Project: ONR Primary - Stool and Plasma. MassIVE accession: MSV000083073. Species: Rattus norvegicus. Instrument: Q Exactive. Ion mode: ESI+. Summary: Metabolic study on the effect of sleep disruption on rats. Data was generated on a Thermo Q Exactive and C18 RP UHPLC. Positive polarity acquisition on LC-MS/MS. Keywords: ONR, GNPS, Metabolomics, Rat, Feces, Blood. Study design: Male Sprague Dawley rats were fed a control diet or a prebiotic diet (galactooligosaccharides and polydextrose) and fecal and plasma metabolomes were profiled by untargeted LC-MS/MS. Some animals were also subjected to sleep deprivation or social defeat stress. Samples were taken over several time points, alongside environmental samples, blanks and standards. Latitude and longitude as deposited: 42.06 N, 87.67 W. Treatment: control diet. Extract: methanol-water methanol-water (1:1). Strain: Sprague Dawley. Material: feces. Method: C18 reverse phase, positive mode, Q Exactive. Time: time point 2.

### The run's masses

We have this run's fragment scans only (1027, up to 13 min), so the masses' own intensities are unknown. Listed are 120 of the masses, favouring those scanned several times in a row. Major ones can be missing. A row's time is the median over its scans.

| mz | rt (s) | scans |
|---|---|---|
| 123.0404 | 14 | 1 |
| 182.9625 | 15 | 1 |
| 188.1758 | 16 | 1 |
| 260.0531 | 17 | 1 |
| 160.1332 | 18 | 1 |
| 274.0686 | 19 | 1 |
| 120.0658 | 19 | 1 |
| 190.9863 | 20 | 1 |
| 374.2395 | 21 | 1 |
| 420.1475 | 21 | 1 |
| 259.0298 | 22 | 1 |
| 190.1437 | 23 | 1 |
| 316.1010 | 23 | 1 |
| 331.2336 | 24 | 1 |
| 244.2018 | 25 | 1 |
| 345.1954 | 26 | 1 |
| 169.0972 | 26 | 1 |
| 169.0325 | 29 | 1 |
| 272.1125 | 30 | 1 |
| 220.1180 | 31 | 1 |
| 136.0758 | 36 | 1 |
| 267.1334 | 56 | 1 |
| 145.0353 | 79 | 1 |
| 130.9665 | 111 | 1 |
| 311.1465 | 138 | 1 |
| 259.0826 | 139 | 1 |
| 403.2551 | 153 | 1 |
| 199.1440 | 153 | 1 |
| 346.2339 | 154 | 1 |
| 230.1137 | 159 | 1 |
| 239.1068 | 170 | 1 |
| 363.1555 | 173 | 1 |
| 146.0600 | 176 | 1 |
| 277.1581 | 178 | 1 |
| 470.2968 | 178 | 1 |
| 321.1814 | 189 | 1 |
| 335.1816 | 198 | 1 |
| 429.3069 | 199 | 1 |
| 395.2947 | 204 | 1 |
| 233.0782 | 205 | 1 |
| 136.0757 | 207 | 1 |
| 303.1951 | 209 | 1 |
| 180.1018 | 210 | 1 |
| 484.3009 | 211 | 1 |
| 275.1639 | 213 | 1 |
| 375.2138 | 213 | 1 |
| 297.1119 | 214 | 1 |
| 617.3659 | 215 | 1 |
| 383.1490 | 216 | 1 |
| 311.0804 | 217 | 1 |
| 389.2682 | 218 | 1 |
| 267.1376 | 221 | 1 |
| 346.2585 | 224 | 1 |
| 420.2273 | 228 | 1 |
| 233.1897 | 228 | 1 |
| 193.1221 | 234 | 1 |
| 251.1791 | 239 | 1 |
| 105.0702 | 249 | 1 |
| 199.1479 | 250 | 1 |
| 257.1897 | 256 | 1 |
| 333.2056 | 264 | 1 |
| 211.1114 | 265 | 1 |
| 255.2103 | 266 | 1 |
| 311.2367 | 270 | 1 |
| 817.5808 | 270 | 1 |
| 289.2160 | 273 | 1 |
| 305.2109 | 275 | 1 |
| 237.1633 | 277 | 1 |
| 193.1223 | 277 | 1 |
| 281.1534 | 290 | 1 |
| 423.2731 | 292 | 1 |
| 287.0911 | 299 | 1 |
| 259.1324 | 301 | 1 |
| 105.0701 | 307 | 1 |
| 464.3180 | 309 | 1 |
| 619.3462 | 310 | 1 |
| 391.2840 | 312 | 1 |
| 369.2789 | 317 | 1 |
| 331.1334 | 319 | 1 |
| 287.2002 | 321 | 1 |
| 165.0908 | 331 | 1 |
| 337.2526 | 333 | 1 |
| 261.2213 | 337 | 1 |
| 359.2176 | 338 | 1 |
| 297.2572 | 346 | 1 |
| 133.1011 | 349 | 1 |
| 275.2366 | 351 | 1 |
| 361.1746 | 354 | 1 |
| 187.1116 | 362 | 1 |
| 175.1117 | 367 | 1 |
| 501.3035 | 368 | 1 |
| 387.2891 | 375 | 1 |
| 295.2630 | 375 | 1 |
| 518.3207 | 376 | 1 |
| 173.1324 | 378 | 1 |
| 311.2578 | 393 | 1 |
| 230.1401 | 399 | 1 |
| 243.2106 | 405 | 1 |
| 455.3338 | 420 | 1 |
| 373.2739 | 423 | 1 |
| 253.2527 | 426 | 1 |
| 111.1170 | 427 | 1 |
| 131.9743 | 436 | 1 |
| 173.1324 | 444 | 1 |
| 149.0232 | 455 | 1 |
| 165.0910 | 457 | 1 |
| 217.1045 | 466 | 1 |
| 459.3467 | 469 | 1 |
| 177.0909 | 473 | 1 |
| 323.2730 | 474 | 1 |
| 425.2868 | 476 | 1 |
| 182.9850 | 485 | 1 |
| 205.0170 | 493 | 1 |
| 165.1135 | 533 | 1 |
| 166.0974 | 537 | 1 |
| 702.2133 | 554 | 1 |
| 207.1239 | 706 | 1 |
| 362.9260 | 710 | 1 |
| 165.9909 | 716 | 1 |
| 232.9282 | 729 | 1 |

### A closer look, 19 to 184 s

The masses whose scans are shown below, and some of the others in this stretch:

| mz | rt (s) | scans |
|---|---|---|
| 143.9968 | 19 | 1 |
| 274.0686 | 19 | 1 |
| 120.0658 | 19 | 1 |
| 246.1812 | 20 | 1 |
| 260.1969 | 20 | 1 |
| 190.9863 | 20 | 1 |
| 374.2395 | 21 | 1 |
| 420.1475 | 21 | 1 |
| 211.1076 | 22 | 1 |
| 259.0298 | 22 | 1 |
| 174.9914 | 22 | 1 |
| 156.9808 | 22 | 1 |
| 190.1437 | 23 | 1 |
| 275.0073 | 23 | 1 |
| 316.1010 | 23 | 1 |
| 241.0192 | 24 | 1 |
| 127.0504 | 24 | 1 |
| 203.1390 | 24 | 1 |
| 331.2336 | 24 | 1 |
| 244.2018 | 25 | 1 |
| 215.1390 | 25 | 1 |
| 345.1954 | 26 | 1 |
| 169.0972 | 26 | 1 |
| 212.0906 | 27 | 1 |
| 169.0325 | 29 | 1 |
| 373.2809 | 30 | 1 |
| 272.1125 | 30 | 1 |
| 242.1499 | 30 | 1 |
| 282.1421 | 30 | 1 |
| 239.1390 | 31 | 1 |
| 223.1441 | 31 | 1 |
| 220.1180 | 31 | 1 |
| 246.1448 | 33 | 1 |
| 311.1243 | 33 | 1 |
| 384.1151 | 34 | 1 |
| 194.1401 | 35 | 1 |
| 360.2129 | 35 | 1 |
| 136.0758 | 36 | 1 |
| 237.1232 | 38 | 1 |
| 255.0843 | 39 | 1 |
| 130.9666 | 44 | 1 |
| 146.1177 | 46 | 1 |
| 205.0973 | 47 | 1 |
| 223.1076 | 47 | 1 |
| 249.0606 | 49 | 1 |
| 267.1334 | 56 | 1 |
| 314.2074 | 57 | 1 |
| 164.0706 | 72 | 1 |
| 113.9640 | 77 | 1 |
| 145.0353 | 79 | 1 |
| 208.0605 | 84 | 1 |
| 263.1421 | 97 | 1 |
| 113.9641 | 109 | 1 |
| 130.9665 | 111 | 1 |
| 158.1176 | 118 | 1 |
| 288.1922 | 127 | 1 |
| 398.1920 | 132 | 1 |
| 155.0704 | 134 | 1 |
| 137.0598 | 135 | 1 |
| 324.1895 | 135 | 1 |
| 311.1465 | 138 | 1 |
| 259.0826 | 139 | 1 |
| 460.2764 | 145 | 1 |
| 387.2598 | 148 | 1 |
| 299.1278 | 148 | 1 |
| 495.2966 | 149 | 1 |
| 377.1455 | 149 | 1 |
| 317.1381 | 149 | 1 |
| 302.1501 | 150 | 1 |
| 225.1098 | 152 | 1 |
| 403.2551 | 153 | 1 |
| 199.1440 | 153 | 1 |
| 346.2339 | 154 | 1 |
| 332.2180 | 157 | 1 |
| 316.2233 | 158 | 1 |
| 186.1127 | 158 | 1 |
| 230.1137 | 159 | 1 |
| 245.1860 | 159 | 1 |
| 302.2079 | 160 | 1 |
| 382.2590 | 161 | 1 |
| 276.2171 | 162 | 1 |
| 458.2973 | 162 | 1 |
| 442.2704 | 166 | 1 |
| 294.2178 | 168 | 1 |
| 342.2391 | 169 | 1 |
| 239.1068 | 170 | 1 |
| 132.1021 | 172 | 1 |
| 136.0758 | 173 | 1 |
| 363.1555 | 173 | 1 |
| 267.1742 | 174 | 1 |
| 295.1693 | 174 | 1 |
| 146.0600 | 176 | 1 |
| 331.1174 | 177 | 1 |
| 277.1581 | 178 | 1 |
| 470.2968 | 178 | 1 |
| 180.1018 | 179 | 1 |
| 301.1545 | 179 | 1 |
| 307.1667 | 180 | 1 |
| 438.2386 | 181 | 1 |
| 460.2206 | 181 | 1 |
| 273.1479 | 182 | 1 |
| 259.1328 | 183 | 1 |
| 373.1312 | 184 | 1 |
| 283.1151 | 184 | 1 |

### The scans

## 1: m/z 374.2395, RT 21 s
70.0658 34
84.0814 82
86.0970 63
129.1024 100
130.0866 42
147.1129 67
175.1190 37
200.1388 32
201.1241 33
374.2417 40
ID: [M+H]+ of C16H31N5O5; a weak lead is asparagylleucyllysine, CC(C)CC(NC(=O)C(N)CC(N)=O)C(=O)NC(CCCCN)C(=O)O or something close to it. (p = 0.51). Class: Polypeptides.
Assigned peaks: 70.0658 C4H8N+; 84.0814 C5H10N+; 86.0970 C5H12N+; 129.1024 C6H13N2O+; 130.0866 C6H12NO2+; 147.1129 C6H15N2O2+; 175.1190 C6H15N4O2+; 200.1388 C9H18N3O2+; 201.1241 C9H17N2O3+; 374.2417 precursor
Structure candidates for C16H31N5O5 [M+H]+, most likely first: asparagylleucyllysine, CC(C)CC(NC(=O)C(N)CC(N)=O)C(=O)NC(CCCCN)C(=O)O (21%); asparagylisoleucyllysine, CCC(C)C(NC(=O)C(N)CC(N)=O)C(=O)NC(CCCCN)C(=O)O (7%); something else (72%)

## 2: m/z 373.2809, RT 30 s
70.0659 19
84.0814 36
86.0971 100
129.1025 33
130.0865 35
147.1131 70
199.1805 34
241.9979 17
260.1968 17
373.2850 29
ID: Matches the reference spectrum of isoleucylisoleucyllysine. Formula C18H36N4O4, ion [M+H]+, structure CCC(C)C(N)C(=O)NC(C(=O)NC(CCCCN)C(=O)O)C(C)CC. Isomers are not excluded. Belongs to Polypeptides.
Assigned peaks: 70.0659 C4H8N+; 84.0814 C5H10N+; 86.0971 C5H12N+; 129.1025 C6H13N2O+; 130.0865 C6H12NO2+; 147.1131 C6H15N2O2+; 199.1805 C11H23N2O+; 260.1968 C12H26N3O3+; 373.2850 precursor

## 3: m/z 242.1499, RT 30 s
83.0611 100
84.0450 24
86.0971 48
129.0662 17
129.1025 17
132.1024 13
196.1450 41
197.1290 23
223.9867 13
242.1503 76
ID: Ion formula C11H20N3O3+; adduct and structure open. (p = 0.99). Class: Carboxylic acids and derivatives.
Assigned peaks: 83.0611 C4H7N2+; 84.0450 C4H6NO+; 86.0971 C5H12N+; 129.0662 C5H9N2O2+; 129.1025 C6H13N2O+; 132.1024 C6H14NO2+; 196.1450 C10H18N3O+ (loss of CH2O2); 197.1290 C10H17N2O2+ (loss of CH3NO); 242.1503 precursor

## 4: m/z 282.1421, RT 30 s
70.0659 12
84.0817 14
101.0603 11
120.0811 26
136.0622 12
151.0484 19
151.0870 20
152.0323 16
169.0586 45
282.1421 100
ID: Likely formula C11H21N3O4 ([M+Na]+, ion C11H21N3NaO4+). (p = 0.85). Class: Carboxylic acids and derivatives. Another ion of the same compound would help confirm this.
Assigned peaks: 70.0659 C4H8N+; 84.0817 C5H10N+; 101.0603 C5H9O2+; 120.0811 C8H10N+; 151.0484 C5H8N2NaO2+; 151.0870 C8H11N2O+; 152.0323 C5H7NNaO3+; 169.0586 C5H10N2NaO3+; 282.1421 precursor

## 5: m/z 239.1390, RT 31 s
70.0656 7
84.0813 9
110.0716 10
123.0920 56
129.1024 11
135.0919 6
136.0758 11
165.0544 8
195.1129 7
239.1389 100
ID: Ion formula probably C12H19N2O3+. (p = 0.70).
Assigned peaks: 70.0656 C4H8N+; 84.0813 C5H10N+; 123.0920 C7H11N2+; 129.1024 C6H13N2O+; 135.0919 C8H11N2+; 136.0758 C8H10NO+; 165.0544 C9H9O3+ (loss of C3H10N2); 195.1129 C10H15N2O2+ (loss of C2H4O); 239.1389 precursor

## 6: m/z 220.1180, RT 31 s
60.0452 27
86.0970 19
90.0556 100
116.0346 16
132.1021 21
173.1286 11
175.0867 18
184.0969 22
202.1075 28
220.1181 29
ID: Formula C9H17NO5, ion [M+H]+. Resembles pantothenic acid (CC(C)(CO)C(O)C(=O)NCCC(=O)O) but not peak for peak; possibly an isomer. Belongs to Organic oxygen compounds > Organooxygen compounds.
Assigned peaks: 86.0970 C5H12N+; 90.0556 C3H8NO2+; 116.0346 C4H6NO3+; 184.0969 C9H14NO3+ (loss of 2 H2O); 202.1075 C9H16NO4+ (loss of H2O); 220.1181 precursor

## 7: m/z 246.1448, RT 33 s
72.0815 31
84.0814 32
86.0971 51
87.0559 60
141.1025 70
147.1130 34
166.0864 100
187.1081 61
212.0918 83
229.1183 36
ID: Likely formula C10H19N3O4 ([M+H]+, ion C10H20N3O4+). (p = 0.99). Class: Carboxylic acids and derivatives.
Assigned peaks: 72.0815 C4H10N+; 84.0814 C5H10N+; 86.0971 C5H12N+; 87.0559 C3H7N2O+; 141.1025 C7H13N2O+; 147.1130 C6H15N2O2+ (loss of C4H5NO2); 166.0864 C9H12NO2+; 187.1081 C8H15N2O3+ (loss of C2H5NO); 229.1183 C10H17N2O4+ (loss of NH3)
Structure candidates for C10H19N3O4 [M+H]+, most likely first: Asparaginyl-Isoleucine, CCC(C)C(NC(=O)C(N)CC(N)=O)C(=O)O (11%); Asn-Leu, CC(C)CC(NC(=O)C(N)CC(N)=O)C(=O)O (5%); something else (84%)

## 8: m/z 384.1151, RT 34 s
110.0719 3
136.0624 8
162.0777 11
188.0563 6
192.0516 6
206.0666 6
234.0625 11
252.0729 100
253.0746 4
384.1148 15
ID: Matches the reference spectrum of S-N6-succinyladenosine. Formula C14H17N5O8, ion [M+H]+, structure OCC1OC(n2cnc3c(NC(CC(=O)O)C(=O)O)ncnc32)C(O)C1O. No standard was run, so an isomer is possible. (Nucleosides, nucleotides, and analogues > Purine nucleosides).
Assigned peaks: 136.0624 C5H6N5+ protonated adenine; 162.0777 C7H8N5+; 206.0666 C7H12NO6+; 234.0625 C9H8N5O3+; 252.0729 C9H10N5O4+ from *n1cnc2c(NC(CC(=O)O)C(=O)O)ncnc21; 384.1148 precursor

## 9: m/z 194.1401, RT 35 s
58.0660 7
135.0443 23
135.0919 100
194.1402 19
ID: Likely formula C9H15N5 ([M+H]+, ion C9H16N5+). (p = 0.92).
Assigned peaks: 58.0660 C3H8N+; 135.0919 C8H11N2+ (loss of CH5N3); 194.1402 precursor

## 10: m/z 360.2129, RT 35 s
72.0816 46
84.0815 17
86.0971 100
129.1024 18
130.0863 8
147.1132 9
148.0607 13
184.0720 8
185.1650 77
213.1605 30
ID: Likely formula C16H29N3O6 ([M+H]+, ion C16H30N3O6+). (p = 0.95). Class: Polypeptides.
Assigned peaks: 72.0816 C4H10N+; 84.0815 C5H10N+; 86.0971 C5H12N+; 129.1024 C6H13N2O+; 130.0863 C6H12NO2+; 147.1132 C6H15N2O2+; 148.0607 C5H10NO4+; 184.0720 C7H10N3O3+; 185.1650 C10H21N2O+; 213.1605 C11H21N2O2+
Structure candidates for C16H29N3O6 [M+H]+, most likely first: Ile-Val-Glu, CCC(C)C(N)C(=O)NC(C(=O)NC(CCC(=O)O)C(=O)O)C(C)C (48%); Leu-Val-Glu, CC(C)CC(N)C(=O)NC(C(=O)NC(CCC(=O)O)C(=O)O)C(C)C (6%); Val-Ile-Glu, CCC(C)C(NC(=O)C(N)C(C)C)C(=O)NC(CCC(=O)O)C(=O)O (4%); something else (42%)

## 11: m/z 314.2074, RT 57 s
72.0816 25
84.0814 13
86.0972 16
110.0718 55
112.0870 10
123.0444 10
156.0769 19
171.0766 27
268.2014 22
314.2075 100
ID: Ion formula C15H28N3O4+; adduct and structure open. A better scan would help confirm this. (p = 0.96).
Assigned peaks: 72.0816 C4H10N+; 84.0814 C5H10N+; 86.0972 C5H12N+; 110.0718 C5H8N3+; 112.0870 C5H10N3+; 123.0444 C7H7O2+; 156.0769 C6H10N3O2+; 171.0766 C7H11N2O3+; 314.2075 precursor

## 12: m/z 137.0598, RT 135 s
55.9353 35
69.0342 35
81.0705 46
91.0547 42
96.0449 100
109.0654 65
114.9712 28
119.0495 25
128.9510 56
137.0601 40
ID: Ion formula C8H9O2+; adduct and structure open. (p = 1.00).
Assigned peaks: 69.0342 C4H5O+ (loss of C4H4O); 81.0705 C6H9+ (loss of C2O2); 91.0547 C7H7+ (loss of CH2O2); 109.0654 C7H9O+ (loss of CO); 119.0495 C8H7O+ (loss of H2O); 137.0601 precursor
Structure candidates for C8H8O2 [M+H]+, most likely first: 2,5-Dimethyl-1,4-benzoquinone, CC1=CC(=O)C(C)=CC1=O (7%); Phenylacetic acid, O=C(O)Cc1ccccc1 (5%); something else (88%)

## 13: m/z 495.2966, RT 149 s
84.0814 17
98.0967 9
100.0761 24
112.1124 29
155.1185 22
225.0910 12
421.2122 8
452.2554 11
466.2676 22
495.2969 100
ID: Likely formula C28H38N4O4 ([M+H]+, ion C28H39N4O4+). (p = 0.95). Class: Macrolactams.
Assigned peaks: 84.0814 C5H10N+; 98.0967 C6H12N+; 100.0761 C5H10NO+; 112.1124 C7H14N+; 155.1185 C8H15N2O+; 225.0910 C15H13O2+; 421.2122 C25H29N2O4+ (loss of C3H10N2); 452.2554 C26H34N3O4+ (loss of C2H5N); 495.2969 precursor
Structure candidates for C28H38N4O4 [M+H]+, most likely first: O=C1CC2NCCCNCCCCN(CCCN1)C(=O)CCc1ccc(O)c(c1)Oc1ccc2cc1 (in silico) (17%); O=C1CC2NCCCNCCCCN(CCCN1)C(=O)C(Cc1ccc(O)cc1)c1cc2ccc1O (in silico) (3%); something else (80%)

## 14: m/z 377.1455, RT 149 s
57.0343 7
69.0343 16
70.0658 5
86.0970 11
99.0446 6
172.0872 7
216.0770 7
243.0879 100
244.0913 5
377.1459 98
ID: C17H20N4O6, seen as [M+H]+. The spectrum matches Riboflavin, Cc1cc2nc3c(=O)[nH]c(=O)nc-3n(CC(O)C(O)C(O)CO)c2cc1C (MSI level 2). Compound class: Pteridines and derivatives.
Assigned peaks: 57.0343 C3H5O+; 69.0343 C4H5O+; 99.0446 C5H7O2+; 172.0872 C10H10N3+; 216.0770 C11H10N3O2+; 243.0879 C12H11N4O2+ from *n1c2nc(=O)[nH]c(=O)c-2nc2cc(C)c(C)cc21; 377.1459 precursor

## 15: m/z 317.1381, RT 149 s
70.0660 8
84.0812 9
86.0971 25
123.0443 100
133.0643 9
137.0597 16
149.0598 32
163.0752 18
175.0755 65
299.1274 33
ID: Precursor ion composition C18H21O5+; no structure assigned.
Assigned peaks: 123.0443 C7H7O2+; 133.0643 C9H9O+; 137.0597 C8H9O2+; 149.0598 C9H9O2+; 163.0752 C10H11O2+; 175.0755 C11H11O2+; 299.1274 C18H19O4+ (loss of H2O)

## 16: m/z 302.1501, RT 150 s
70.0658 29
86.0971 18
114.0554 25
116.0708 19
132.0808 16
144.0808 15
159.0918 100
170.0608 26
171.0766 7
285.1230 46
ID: trp-pro, NC(Cc1c[nH]c2ccccc12)C(=O)N1CCCC1C(=O)O or a close isomer (C16H19N3O3, [M+H]+). (p = 0.91). Class: Carboxylic acids and derivatives.
Assigned peaks: 70.0658 C4H8N+; 86.0971 C5H12N+; 114.0554 C5H8NO2+; 116.0708 C5H10NO2+; 132.0808 C9H10N+; 144.0808 C10H10N+; 159.0918 C10H11N2+; 170.0608 C11H8NO+; 171.0766 C7H11N2O3+; 285.1230 C16H17N2O3+ (loss of NH3)

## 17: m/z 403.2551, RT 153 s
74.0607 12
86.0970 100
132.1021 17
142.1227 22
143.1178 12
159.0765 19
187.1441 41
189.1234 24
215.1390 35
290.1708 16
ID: Likely formula C18H34N4O6 ([M+H]+, ion C18H35N4O6+). (p = 0.99). Class: Polypeptides.
Assigned peaks: 74.0607 C3H8NO+; 86.0970 C5H12N+; 132.1021 C6H14NO2+; 142.1227 C8H16NO+; 143.1178 C7H15N2O+; 159.0765 C6H11N2O3+; 187.1441 C9H19N2O2+; 189.1234 C8H17N2O3+; 215.1390 C10H19N2O3+; 290.1708 C12H24N3O5+

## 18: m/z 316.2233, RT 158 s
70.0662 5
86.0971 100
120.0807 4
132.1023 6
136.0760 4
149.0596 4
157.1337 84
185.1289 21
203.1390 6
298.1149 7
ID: Likely formula C15H29N3O4 ([M+H]+, ion C15H30N3O4+). (p = 0.98).
Assigned peaks: 70.0662 C4H8N+; 86.0971 C5H12N+; 120.0807 C8H10N+; 132.1023 C6H14NO2+; 149.0596 C9H9O2+; 157.1337 C8H17N2O+; 185.1289 C9H17N2O2+; 203.1390 C9H19N2O3+
Structure candidates for C15H29N3O4 [M+H]+, most likely first: Ala-Ile-Ile, CCC(C)C(NC(=O)C(NC(=O)C(C)N)C(C)CC)C(=O)O (8%); Ala-Ile-Leu, CCC(C)C(NC(=O)C(C)N)C(=O)NC(CC(C)C)C(=O)O (6%); Ala-Leu-Ile, CCC(C)C(NC(=O)C(CC(C)C)NC(=O)C(C)N)C(=O)O (5%); Ala-Leu-Leu, CC(C)CC(NC(=O)C(CC(C)C)NC(=O)C(C)N)C(=O)O (3%); something else (78%)

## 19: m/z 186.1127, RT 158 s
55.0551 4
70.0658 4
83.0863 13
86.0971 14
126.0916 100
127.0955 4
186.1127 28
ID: Likely formula C9H15NO3 ([M+H]+, ion C9H16NO3+). (p = 0.93).
Assigned peaks: 70.0658 C4H8N+; 83.0863 C6H11+; 86.0971 C5H12N+; 126.0916 C7H12NO+ (loss of C2H4O2); 186.1127 precursor

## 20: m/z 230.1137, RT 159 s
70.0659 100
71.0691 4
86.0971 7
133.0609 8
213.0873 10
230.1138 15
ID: [M+H]+ of C9H15N3O4; a weak lead is prolylasparagine, NC(=O)CC(NC(=O)C1CCCN1)C(=O)O or something close to it. (p = 0.69). Class: Peptidomimetics.
Assigned peaks: 70.0659 C4H8N+; 86.0971 C5H12N+; 133.0609 C4H9N2O3+ (loss of C5H7NO); 213.0873 C9H13N2O4+ (loss of NH3); 230.1138 precursor

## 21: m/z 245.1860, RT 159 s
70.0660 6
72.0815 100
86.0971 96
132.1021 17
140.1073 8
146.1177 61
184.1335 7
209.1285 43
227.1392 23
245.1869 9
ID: Likely formula C12H24N2O3 ([M+H]+, ion C12H25N2O3+). (p = 0.96). Class: Carboxylic acids and derivatives.
Assigned peaks: 70.0660 C4H8N+; 72.0815 C4H10N+; 86.0971 C5H12N+; 132.1021 C6H14NO2+; 140.1073 C8H14NO+; 146.1177 C7H16NO2+ (loss of C5H9NO); 184.1335 C10H18NO2+ (loss of C2H7NO); 245.1869 precursor

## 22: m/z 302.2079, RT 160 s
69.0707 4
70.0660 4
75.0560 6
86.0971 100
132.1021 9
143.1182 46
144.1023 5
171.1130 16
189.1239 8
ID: Likely formula C14H27N3O4 ([M+H]+, ion C14H28N3O4+). (p = 0.98).
Assigned peaks: 70.0660 C4H8N+; 75.0560 C2H7N2O+; 86.0971 C5H12N+; 132.1021 C6H14NO2+; 143.1182 C7H15N2O+; 144.1023 C7H14NO2+; 171.1130 C8H15N2O2+; 189.1239 C8H17N2O3+
Structure candidates for C14H27N3O4 [M+H]+, most likely first: Gly-Ile-Ile, CCC(C)C(NC(=O)C(NC(=O)CN)C(C)CC)C(=O)O (17%); Gly-Leu-Ile, CCC(C)C(NC(=O)C(CC(C)C)NC(=O)CN)C(=O)O (5%); Gly-Ile-Leu, CCC(C)C(NC(=O)CN)C(=O)NC(CC(C)C)C(=O)O (4%); something else (74%)

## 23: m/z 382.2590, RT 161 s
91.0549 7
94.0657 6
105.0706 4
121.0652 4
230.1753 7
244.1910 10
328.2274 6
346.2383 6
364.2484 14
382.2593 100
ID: Likely formula C21H35NO5 ([M+H]+, ion C21H36NO5+). (p = 0.98).
Assigned peaks: 91.0549 C7H7+; 94.0657 C6H8N+; 105.0706 C8H9+; 121.0652 C8H9O+; 230.1753 C12H24NO3+; 244.1910 C13H26NO3+; 328.2274 C21H30NO2+ (loss of 3 H2O); 346.2383 C21H32NO3+ (loss of 2 H2O); 364.2484 C21H34NO4+ (loss of H2O); 382.2593 precursor

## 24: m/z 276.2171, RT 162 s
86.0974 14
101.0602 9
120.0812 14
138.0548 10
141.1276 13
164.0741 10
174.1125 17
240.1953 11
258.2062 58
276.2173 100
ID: Likely formula C14H29NO4 ([M+H]+, ion C14H30NO4+). (p = 0.80).
Assigned peaks: 86.0974 C5H12N+; 101.0602 C5H9O2+; 120.0812 C8H10N+; 141.1276 C9H17O+; 174.1125 C8H16NO3+; 258.2062 C14H28NO3+ (loss of H2O); 276.2173 precursor

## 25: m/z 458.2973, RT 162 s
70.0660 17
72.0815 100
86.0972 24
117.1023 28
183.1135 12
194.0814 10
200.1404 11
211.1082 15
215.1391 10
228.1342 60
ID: Likely formula C21H39N5O6 ([M+H]+, ion C21H40N5O6+). (p = 0.99).
Assigned peaks: 70.0660 C4H8N+; 72.0815 C4H10N+; 86.0972 C5H12N+; 117.1023 C5H13N2O+; 183.1135 C9H15N2O2+; 194.0814 C10H12NO3+; 200.1404 C9H18N3O2+; 211.1082 C10H15N2O3+; 215.1391 C10H19N2O3+; 228.1342 C10H18N3O3+
Structure candidates for C21H39N5O6 [M+H]+, most likely first: CC(C)CC(NC(=O)C(NC(=O)C(CCC(N)=O)NC(=O)C(N)C(C)C)C(C)C)C(=O)O (in silico) (7%); CCC(C)C(NC(=O)C(NC(=O)C(CCC(N)=O)NC(=O)C(N)C(C)C)C(C)C)C(=O)O (in silico) (3%); something else (90%)

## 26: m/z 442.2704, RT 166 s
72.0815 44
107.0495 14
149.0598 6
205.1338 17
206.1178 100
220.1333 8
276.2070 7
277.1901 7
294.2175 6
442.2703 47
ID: Likely formula C25H35N3O4 ([M+H]+, ion C25H36N3O4+). (p = 0.97). Class: Phenols.
Assigned peaks: 72.0815 C4H10N+; 107.0495 C7H7O+; 149.0598 C9H9O2+; 205.1338 C12H17N2O+; 206.1178 C12H16NO2+; 220.1333 C13H18NO2+; 276.2070 C16H26N3O+; 294.2175 C16H28N3O2+; 442.2703 precursor
Structure candidates for C25H35N3O4 [M+H]+, most likely first: NCCCCN(CCCNC(=O)CCc1ccc(O)cc1)C(=O)CCc1ccc(O)cc1 (in silico) (17%); O=C(CCc1ccc(O)cc1)NCCCCNCCCNC(=O)CCc1ccc(O)cc1 (in silico) (3%); something else (80%)

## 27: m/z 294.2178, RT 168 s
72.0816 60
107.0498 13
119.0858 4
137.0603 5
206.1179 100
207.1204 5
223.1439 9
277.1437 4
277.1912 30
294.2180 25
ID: Likely formula C16H27N3O2 ([M+H]+, ion C16H28N3O2+). (p = 0.99). Class: Phenols.
Assigned peaks: 72.0816 C4H10N+; 107.0498 C7H7O+; 137.0603 C8H9O2+; 206.1179 C12H16NO2+ (loss of C4H12N2); 223.1439 C12H19N2O2+ (loss of C4H9N); 277.1912 C16H25N2O2+ (loss of NH3); 294.2180 precursor
Structure candidates for C16H27N3O2 [M+H]+, most likely first: NCCCCNCCCNC(=O)CCc1ccc(O)cc1 (in silico) (19%); NCCCNCCCCNC(=O)CCc1ccc(O)cc1 (in silico) (5%); something else (76%)

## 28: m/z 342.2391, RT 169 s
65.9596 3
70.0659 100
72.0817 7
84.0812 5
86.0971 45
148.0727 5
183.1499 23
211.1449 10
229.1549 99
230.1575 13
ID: diprotin A, C17H31N3O4, [M+H]+, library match (level 2). SMILES CCC(C)C(N)C(=O)N1CCCC1C(=O)NC(C(=O)O)C(C)CC A positional isomer or stereoisomer could give the same spectrum. Belongs to Carboxylic acids and derivatives.
Assigned peaks: 70.0659 C4H8N+; 72.0817 C4H10N+; 84.0812 C5H10N+; 86.0971 C5H12N+; 183.1499 C10H19N2O+; 211.1449 C11H19N2O2+; 229.1549 C11H21N2O3+

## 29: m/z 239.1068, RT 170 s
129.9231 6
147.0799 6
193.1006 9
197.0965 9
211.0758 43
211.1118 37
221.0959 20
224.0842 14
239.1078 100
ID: Ion formula C16H15O2+; adduct and structure open. (p = 1.00).
Assigned peaks: 147.0799 C10H11O+ (loss of C6H4O); 193.1006 C15H13+ (loss of CH2O2); 197.0965 C14H13O+ (loss of C2H2O); 211.0758 C14H11O2+ (loss of C2H4); 211.1118 C15H15O+ (loss of CO); 221.0959 C16H13O+ (loss of H2O); 224.0842 C15H12O2+•; 239.1078 precursor

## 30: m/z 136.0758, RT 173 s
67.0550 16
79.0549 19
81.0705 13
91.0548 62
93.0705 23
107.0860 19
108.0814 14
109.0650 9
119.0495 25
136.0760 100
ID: Ion formula C8H10NO+; adduct and structure open. (p = 1.00).
Assigned peaks: 67.0550 C5H7+ (loss of C3H3NO); 79.0549 C6H7+ (loss of C2H3NO); 81.0705 C6H9+ (loss of C2HNO); 91.0548 C7H7+ (loss of CH3NO); 93.0705 C7H9+ (loss of HNCO); 108.0814 C7H10N+ (loss of CO); 109.0650 C7H9O+ (loss of HCN); 119.0495 C8H7O+ (loss of NH3); 136.0760 precursor

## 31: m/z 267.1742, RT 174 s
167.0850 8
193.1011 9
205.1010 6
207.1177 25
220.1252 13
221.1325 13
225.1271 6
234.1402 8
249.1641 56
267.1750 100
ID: Ion formula C19H23O+; adduct and structure open. (p = 0.99).
Assigned peaks: 167.0850 C13H11+; 193.1011 C15H13+ (loss of C4H10O); 205.1010 C16H13+; 207.1177 C16H15+ (loss of C3H8O); 220.1252 C17H16+•; 221.1325 C17H17+ (loss of C2H6O); 225.1271 C16H17O+ (loss of C3H6); 234.1402 C18H18+•; 249.1641 C19H21+ (loss of H2O); 267.1750 precursor

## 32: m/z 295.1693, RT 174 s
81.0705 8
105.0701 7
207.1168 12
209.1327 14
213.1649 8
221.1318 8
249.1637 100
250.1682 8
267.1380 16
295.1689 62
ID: Ion formula C20H23O2+; adduct and structure open. (p = 1.00).
Assigned peaks: 81.0705 C6H9+; 105.0701 C8H9+; 207.1168 C16H15+ (loss of C4H8O2); 209.1327 C16H17+ (loss of C4H6O2); 213.1649 C16H21+ (loss of C4H2O2); 249.1637 C19H21+ (loss of CH2O2); 267.1380 C18H19O2+ (loss of C2H4); 295.1689 precursor

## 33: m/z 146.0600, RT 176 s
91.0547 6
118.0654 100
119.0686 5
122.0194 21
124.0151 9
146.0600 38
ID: Ion formula C9H8NO+; adduct and structure open. (p = 1.00). Class: Indoles and derivatives.
Assigned peaks: 91.0547 C7H7+ (loss of C2HNO); 118.0654 C8H8N+ (loss of CO); 146.0600 precursor

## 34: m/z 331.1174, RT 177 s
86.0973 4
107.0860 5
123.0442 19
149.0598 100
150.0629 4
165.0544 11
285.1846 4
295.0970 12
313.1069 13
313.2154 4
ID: Likely formula C18H18O6 ([M+H]+, ion C18H19O6+). (p = 0.96). Class: Furanoid lignans.
Assigned peaks: 107.0860 C8H11+; 123.0442 C7H7O2+; 149.0598 C9H9O2+; 165.0544 C9H9O3+; 295.0970 C18H15O4+ (loss of 2 H2O); 313.1069 C18H17O5+ (loss of H2O)
Structure candidates for C18H18O6 [M+H]+, most likely first: 3,4-bis[(3,4-dihydroxyphenyl)methyl]oxolan-2-one, O=C1OCC(Cc2ccc(O)c(O)c2)C1Cc1ccc(O)c(O)c1 (13%); O=C1OCC(Cc2cc(O)cc(O)c2)C1Cc1cc(O)cc(O)c1 (in silico) (6%); something else (81%)

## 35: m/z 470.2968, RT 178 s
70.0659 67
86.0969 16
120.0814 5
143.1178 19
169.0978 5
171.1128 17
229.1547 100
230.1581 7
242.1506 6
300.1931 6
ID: Likely formula C22H39N5O6 ([M+H]+, ion C22H40N5O6+). (p = 0.98). Class: Polypeptides.
Assigned peaks: 70.0659 C4H8N+; 86.0969 C5H12N+; 120.0814 C8H10N+; 143.1178 C7H15N2O+; 169.0978 C8H13N2O2+; 171.1128 C8H15N2O2+; 229.1547 C11H21N2O3+; 242.1506 C11H20N3O3+; 300.1931 C14H26N3O4+

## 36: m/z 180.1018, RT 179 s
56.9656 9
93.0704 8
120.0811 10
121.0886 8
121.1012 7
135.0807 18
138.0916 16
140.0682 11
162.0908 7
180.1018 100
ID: Ion formula C10H14NO2+; adduct and structure open. (p = 1.00).
Assigned peaks: 93.0704 C7H9+ (loss of C3H5NO2); 120.0811 C8H10N+ (loss of C2H4O2); 121.0886 C8H11N+•; 121.1012 C9H13+ (loss of CHNO2); 135.0807 C9H11O+ (loss of CH3NO); 138.0916 C8H12NO+ (loss of C2H2O); 162.0908 C10H12NO+ (loss of H2O); 180.1018 precursor

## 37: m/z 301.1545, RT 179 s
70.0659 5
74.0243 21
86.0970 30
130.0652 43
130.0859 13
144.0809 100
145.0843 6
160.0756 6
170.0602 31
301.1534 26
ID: Ion formula C17H21N2O3+; adduct and structure open. (p = 0.99).
Assigned peaks: 70.0659 C4H8N+; 74.0243 C2H4NO2+; 86.0970 C5H12N+; 130.0652 C9H8N+; 130.0859 C6H12NO2+; 144.0809 C10H10N+; 160.0756 C10H10NO+; 170.0602 C11H8NO+; 301.1534 precursor

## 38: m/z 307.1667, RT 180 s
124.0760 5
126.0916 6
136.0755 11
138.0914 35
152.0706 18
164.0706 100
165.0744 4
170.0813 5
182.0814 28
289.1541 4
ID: Ion formula C16H23N2O4+; adduct and structure open. (p = 0.99).
Assigned peaks: 124.0760 C7H10NO+; 126.0916 C7H12NO+; 136.0755 C8H10NO+; 138.0914 C8H12NO+; 152.0706 C8H10NO2+; 164.0706 C9H10NO2+; 170.0813 C8H12NO3+; 182.0814 C9H12NO3+

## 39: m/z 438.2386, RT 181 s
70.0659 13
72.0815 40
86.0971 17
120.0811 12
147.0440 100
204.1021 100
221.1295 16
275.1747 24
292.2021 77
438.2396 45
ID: Level 3: C25H31N3O4 | [M+H]+ | Dicoumaroyl Spermidine or isomer | O=C(C=Cc1ccc(O)cc1)NCCCCNCCCNC(=O)C=Cc1ccc(O)cc1. Belongs to Benzenoids > Benzene and substituted derivatives.
Assigned peaks: 72.0815 C4H10N+; 147.0440 C9H7O2+; 204.1021 C12H14NO2+; 221.1295 C12H17N2O2+; 292.2021 C16H26N3O2+; 438.2396 precursor

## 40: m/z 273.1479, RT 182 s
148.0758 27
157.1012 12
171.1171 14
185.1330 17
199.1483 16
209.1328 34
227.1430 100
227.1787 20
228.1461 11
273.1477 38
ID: Ion formula C17H21O3+; adduct and structure open. (p = 0.98).
Assigned peaks: 157.1012 C12H13+; 171.1171 C13H15+; 185.1330 C14H17+ (loss of C3H4O3); 199.1483 C15H19+ (loss of C2H2O3); 209.1328 C16H17+ (loss of CH2O2 + H2O); 227.1430 C16H19O+ (loss of CH2O2); 273.1477 precursor

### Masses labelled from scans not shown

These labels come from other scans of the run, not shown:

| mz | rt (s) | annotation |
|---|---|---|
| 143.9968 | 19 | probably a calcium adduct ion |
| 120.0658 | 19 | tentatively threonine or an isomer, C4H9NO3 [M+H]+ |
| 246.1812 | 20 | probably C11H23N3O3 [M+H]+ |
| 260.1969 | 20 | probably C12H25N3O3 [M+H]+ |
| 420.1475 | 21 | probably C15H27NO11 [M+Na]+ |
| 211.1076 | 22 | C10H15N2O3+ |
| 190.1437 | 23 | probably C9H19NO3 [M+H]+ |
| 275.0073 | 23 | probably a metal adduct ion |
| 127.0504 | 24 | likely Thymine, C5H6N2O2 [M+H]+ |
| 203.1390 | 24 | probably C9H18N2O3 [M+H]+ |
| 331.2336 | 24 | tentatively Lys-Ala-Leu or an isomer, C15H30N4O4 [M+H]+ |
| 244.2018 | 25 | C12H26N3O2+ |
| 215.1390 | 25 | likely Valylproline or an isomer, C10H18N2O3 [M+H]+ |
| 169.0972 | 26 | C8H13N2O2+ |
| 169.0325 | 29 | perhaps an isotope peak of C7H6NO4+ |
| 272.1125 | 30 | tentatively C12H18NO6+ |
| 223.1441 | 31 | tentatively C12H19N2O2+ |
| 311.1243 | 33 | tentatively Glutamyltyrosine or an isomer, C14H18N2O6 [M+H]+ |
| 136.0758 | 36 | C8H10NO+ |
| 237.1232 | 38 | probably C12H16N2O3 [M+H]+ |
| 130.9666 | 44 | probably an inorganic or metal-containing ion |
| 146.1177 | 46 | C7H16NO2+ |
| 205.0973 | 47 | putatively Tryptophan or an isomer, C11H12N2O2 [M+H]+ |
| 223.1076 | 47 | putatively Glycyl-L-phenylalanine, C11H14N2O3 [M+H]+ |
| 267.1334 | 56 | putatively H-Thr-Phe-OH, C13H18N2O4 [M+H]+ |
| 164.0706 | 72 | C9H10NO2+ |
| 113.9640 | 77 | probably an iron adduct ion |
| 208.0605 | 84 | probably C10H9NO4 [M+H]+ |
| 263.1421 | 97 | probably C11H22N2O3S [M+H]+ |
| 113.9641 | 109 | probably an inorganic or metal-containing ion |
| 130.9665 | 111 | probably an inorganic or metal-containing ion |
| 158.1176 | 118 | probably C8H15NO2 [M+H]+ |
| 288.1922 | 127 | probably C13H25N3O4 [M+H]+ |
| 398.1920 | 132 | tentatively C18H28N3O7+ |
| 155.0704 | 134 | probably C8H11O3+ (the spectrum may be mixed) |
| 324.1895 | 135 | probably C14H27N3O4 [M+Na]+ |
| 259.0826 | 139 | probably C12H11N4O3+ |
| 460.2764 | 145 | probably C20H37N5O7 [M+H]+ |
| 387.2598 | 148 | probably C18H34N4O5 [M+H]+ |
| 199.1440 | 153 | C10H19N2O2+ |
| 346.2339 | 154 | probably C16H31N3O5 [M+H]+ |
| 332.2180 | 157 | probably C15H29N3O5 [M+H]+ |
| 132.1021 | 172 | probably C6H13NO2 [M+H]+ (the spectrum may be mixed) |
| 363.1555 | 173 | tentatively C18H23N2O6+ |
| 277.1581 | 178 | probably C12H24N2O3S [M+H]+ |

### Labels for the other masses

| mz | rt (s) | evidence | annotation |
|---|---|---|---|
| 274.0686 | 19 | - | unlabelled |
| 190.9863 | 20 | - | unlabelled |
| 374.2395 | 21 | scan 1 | tentatively asparagylleucyllysine or an isomer, C16H31N5O5 [M+H]+ |
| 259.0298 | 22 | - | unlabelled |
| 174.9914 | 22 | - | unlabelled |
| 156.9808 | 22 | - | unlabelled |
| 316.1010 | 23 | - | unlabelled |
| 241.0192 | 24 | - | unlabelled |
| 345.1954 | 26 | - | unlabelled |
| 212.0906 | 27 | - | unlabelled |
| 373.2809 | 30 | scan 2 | putatively isoleucylisoleucyllysine or an isomer, C18H36N4O4 [M+H]+ |
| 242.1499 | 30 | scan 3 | C11H20N3O3+ |
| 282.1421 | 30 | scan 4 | probably C11H21N3O4 [M+Na]+ |
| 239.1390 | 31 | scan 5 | tentatively C12H19N2O3+ |
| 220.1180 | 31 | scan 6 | tentatively pantothenic acid or an isomer, C9H17NO5 [M+H]+ |
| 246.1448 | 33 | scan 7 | probably C10H19N3O4 [M+H]+ |
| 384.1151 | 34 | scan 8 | putatively S-N6-succinyladenosine, C14H17N5O8 [M+H]+ |
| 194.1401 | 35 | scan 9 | probably C9H15N5 [M+H]+ |
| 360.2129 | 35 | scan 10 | probably C16H29N3O6 [M+H]+ |
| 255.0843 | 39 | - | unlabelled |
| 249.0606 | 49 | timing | probably [M+2Na-H]+ of the molecule that gives 205.0973 (putatively Tryptophan or an isomer) |
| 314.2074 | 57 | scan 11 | probably C15H28N3O4+ |
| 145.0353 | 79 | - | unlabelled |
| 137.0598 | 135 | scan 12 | C8H9O2+ |
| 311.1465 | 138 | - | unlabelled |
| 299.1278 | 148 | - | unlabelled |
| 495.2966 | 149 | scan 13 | probably C28H38N4O4 [M+H]+ |
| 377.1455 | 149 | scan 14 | putatively Riboflavin, C17H20N4O6 [M+H]+ |
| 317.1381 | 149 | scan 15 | C18H21O5+ |
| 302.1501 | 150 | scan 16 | trp-pro or an isomer, C16H19N3O3 [M+H]+ |
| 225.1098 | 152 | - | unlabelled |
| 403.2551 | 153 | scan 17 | probably C18H34N4O6 [M+H]+ |
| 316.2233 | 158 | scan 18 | probably C15H29N3O4 [M+H]+ |
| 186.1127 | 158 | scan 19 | probably C9H15NO3 [M+H]+ |
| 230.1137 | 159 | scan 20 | tentatively prolylasparagine or an isomer, C9H15N3O4 [M+H]+ |
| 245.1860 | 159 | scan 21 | probably C12H24N2O3 [M+H]+ |
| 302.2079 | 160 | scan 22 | probably C14H27N3O4 [M+H]+ |
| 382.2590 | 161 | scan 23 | probably C21H35NO5 [M+H]+ |
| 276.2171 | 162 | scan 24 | probably C14H29NO4 [M+H]+ |
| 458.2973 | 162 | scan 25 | probably C21H39N5O6 [M+H]+ |
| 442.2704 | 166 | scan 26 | probably C25H35N3O4 [M+H]+ |
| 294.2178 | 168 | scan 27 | probably C16H27N3O2 [M+H]+ |
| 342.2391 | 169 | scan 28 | putatively diprotin A or an isomer, C17H31N3O4 [M+H]+ |
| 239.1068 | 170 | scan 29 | C16H15O2+ |
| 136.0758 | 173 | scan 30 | C8H10NO+ |
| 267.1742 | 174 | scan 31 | C19H23O+ |
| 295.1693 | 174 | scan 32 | C20H23O2+ |
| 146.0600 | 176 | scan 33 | C9H8NO+ |
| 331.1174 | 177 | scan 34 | probably C18H18O6 [M+H]+ |
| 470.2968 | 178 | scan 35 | probably C22H39N5O6 [M+H]+ |
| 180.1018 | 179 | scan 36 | C10H14NO2+ |
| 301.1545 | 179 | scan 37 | C17H21N2O3+ |
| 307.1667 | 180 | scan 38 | C16H23N2O4+ |
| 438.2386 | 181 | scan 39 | tentatively Dicoumaroyl Spermidine or an isomer, C25H31N3O4 [M+H]+ |
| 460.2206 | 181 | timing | probably [M+Na]+ of the molecule that gives 438.2386 (tentatively Dicoumaroyl Spermidine or an isomer) |
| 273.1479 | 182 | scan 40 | C17H21O3+ |
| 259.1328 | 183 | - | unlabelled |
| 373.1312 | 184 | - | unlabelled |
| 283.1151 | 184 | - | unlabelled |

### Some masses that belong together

- At 47 s, 2 masses probably come from one molecule, putatively Tryptophan or an isomer (C11H12N2O2): 205.0973 [M+H]+ and 249.0606 [M+2Na-H]+.
- At 181 s, 2 masses probably come from one molecule, tentatively Dicoumaroyl Spermidine or an isomer (C25H31N3O4): 438.2386 [M+H]+ and 460.2206 [M+Na]+.